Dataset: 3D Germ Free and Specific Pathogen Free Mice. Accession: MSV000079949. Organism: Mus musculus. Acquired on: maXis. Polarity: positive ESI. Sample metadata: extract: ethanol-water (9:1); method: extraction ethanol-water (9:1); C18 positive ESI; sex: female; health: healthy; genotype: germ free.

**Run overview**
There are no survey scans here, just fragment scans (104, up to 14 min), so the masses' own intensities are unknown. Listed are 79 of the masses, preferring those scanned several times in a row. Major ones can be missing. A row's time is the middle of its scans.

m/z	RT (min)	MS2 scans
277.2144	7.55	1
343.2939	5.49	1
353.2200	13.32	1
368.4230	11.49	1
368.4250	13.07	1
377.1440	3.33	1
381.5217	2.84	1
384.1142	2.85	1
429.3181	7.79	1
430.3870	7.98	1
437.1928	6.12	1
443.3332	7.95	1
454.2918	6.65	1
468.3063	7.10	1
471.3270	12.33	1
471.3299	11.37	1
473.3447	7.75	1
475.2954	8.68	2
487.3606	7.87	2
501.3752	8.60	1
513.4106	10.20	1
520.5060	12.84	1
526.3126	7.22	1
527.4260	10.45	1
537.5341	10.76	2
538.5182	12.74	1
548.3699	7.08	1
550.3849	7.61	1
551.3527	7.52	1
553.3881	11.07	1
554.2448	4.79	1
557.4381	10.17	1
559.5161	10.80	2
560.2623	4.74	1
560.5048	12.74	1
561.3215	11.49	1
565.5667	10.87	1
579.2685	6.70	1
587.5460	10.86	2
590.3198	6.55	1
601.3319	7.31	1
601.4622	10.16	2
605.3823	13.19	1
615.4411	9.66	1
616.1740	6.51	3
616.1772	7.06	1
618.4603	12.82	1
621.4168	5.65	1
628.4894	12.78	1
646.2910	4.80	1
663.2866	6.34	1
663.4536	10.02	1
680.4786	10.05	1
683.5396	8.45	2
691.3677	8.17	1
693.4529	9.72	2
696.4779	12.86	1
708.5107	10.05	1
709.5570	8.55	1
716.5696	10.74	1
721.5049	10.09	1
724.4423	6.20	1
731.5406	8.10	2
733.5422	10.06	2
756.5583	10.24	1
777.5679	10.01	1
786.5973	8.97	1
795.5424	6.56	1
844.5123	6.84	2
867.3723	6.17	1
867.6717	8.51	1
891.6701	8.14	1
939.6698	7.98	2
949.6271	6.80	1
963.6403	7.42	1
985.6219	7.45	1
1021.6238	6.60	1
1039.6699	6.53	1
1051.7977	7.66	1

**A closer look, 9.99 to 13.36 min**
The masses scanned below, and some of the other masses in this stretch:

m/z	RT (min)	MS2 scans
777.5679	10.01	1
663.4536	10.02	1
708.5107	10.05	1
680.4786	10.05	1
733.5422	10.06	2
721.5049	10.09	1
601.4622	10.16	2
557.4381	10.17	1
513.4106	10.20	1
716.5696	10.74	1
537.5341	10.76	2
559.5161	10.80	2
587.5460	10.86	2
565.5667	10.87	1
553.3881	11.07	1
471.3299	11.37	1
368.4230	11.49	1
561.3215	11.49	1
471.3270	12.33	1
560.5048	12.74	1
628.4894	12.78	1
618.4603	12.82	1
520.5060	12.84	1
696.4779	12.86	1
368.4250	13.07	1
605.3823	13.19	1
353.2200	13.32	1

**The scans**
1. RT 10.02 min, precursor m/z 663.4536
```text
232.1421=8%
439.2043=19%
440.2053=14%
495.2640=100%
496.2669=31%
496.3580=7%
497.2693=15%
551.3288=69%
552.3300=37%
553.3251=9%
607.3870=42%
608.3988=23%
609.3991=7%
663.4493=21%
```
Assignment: Likely Tris(2,4-di-tert-butylphenyl)phosphate, CC(C)(C)c1ccc(OP(=O)(Oc2ccc(C(C)(C)C)cc2C(C)(C)C)Oc2ccc(C(C)(C)C)cc2C(C)(C)C)c(C(C)(C)C)c1 (C42H63O4P, [M+H]+). Estimated probability 0.80. Class: Organic phosphoric acids and derivatives.
Candidates for C42H63O4P [M+H]+, with the chance of each: Tris(2,4-di-tert-butylphenyl)phosphate, CC(C)(C)c1ccc(OP(=O)(Oc2ccc(C(C)(C)C)cc2C(C)(C)C)Oc2ccc(C(C)(C)C)cc2C(C)(C)C)c(C(C)(C)C)c1 0.80; something else 0.20
Annotated peaks: m/z 663.4493 C42H64O4P+ precursor; m/z 608.3988 C38H57O4P+•; m/z 551.3288 C34H48O4P+; m/z 495.2640 C30H40O4P+; m/z 439.2043 C26H32O4P+

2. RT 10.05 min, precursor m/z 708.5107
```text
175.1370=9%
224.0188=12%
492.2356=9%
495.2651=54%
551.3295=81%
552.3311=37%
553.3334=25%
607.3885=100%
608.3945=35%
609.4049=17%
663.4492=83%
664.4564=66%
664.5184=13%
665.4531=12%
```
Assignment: Ion formula probably C49H67NNaO+. This scan alone may not settle the call.

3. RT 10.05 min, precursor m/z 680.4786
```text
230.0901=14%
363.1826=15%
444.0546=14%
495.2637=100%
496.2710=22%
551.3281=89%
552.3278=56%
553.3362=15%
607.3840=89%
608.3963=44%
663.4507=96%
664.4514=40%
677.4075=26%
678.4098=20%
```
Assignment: Elutes with scan 1, and together they fit one molecule, C42H63O4P, as [M+H]+ there and [M+NH4]+ here. That would make the ion C42H67NO4P+.

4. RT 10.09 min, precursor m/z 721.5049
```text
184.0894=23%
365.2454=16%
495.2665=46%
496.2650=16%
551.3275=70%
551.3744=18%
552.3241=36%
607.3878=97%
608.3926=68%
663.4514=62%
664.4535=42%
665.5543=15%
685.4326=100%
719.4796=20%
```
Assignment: Ion formula probably C44H70N2O4P+. This ion alone may not settle the call.

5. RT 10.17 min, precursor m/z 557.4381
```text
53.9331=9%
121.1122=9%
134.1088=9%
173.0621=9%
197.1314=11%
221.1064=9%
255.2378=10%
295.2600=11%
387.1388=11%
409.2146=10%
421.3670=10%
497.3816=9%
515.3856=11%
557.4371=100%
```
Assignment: Ion formula probably C30H62NaO7+. This ion alone may not settle the call.

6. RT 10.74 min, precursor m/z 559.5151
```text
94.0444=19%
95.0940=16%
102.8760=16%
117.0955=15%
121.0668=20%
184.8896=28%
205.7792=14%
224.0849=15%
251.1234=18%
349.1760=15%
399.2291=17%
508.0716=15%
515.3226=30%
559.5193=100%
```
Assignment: Ion formula probably C34H68N2NaO2+. This ion alone may not settle the call. Much of the strong signal is not assigned to this ion.

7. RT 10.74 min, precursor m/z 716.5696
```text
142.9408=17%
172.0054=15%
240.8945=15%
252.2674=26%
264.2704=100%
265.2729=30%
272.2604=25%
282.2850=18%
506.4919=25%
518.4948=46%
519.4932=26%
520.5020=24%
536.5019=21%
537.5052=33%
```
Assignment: Ion formula probably C40H78NO9+.

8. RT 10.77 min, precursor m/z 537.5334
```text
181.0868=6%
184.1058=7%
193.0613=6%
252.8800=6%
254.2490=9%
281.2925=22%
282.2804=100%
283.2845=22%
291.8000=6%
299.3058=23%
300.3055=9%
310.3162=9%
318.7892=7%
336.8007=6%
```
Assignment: Ion formula probably C34H69N2O2+. Estimated probability 0.59.
Candidates for C34H68N2O2 [M+H]+, with the chance of each: N-[2-(hexadecanoylamino)ethyl]hexadecanamide, CCCCCCCCCCCCCCCC(=O)NCCNC(=O)CCCCCCCCCCCCCCC 0.31; something else 0.69
Annotated peaks: m/z 299.3058 C18H39N2O+; m/z 282.2804 C18H36NO+; m/z 254.2490 C16H32NO+

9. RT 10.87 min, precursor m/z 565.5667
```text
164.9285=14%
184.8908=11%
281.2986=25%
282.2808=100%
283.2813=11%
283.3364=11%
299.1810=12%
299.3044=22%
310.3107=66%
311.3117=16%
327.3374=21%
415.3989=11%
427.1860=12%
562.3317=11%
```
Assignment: Ion formula probably C36H73N2O2+. Estimated probability 0.58.
Candidates for C36H72N2O2 [M+H]+, with the chance of each: N-[2-(hexadecanoylamino)ethyl]octadecanamide, CCCCCCCCCCCCCCCCCC(=O)NCCNC(=O)CCCCCCCCCCCCCCC 0.21; N-[4-(hexadecanoylamino)butyl]hexadecanamide, CCCCCCCCCCCCCCCC(=O)NCCCCNC(=O)CCCCCCCCCCCCCCC 0.06; something else 0.73
Annotated peaks: m/z 327.3374 C20H43N2O+; m/z 310.3107 C20H40NO+; m/z 299.3044 C18H39N2O+; m/z 283.3364 C20H43+; m/z 282.2808 C18H36NO+

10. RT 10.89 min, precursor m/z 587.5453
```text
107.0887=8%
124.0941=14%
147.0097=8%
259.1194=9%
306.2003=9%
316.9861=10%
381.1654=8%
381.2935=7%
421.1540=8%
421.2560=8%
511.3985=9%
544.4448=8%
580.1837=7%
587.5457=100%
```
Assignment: Ion formula probably C36H72N2NaO2+. This ion alone may not settle the call.

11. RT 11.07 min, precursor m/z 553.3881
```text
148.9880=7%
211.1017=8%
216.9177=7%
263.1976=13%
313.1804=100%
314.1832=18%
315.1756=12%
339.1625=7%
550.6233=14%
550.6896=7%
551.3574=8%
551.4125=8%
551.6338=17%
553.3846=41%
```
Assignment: [M+Na]+ of C33H54O5; a weak lead is vitamin e succinate, Cc1c(C)c2c(c(C)c1OC(=O)CCC(=O)O)CCC(C)(CCCC(C)CCCC(C)CCCC(C)C)O2 or something close to it. This scan alone may not settle the call. Estimated probability 0.57.
Annotated peaks: m/z 553.3846 C33H54NaO5+ precursor; m/z 313.1804 C20H25O3+; m/z 263.1976 C15H28NaO2+

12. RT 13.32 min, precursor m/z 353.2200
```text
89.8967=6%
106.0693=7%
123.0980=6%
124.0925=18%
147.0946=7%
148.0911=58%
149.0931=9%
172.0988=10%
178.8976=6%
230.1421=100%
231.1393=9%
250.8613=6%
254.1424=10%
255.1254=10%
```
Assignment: Unknown.

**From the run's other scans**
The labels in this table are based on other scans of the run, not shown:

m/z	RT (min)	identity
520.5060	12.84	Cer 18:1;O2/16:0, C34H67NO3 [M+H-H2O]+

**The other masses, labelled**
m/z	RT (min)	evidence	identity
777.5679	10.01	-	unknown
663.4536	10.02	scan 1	likely Tris(2,4-di-tert-butylphenyl)phosphate, C42H63O4P [M+H]+, usually a lab contaminant
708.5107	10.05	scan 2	tentatively C49H67NNaO+
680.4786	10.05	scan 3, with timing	probably [M+NH4]+ of the molecule that gives 663.4536 (likely Tris(2,4-di-tert-butylphenyl)phosphate), usually a lab contaminant
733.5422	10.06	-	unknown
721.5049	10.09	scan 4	tentatively C44H70N2O4P+
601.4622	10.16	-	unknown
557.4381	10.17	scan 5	tentatively C30H62NaO7+
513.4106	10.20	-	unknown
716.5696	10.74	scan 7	tentatively C40H78NO9+
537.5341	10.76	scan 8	tentatively C34H69N2O2+
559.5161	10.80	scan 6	tentatively C34H68N2NaO2+ (the spectrum may be mixed)
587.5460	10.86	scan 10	tentatively C36H72N2NaO2+
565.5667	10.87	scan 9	tentatively C36H73N2O2+
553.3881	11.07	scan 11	tentatively vitamin e succinate or an isomer, C33H54O5 [M+Na]+
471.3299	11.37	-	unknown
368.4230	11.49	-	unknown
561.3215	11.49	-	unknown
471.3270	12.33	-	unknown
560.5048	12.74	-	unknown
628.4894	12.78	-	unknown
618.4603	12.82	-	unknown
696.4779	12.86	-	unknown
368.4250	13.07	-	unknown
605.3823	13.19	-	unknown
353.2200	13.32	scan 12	unknown

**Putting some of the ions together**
- At 10.02 min, 2 masses probably come from one molecule, likely Tris(2,4-di-tert-butylphenyl)phosphate (C42H63O4P), usually a lab contaminant: 663.4536 [M+H]+ and 680.4786 [M+NH4]+.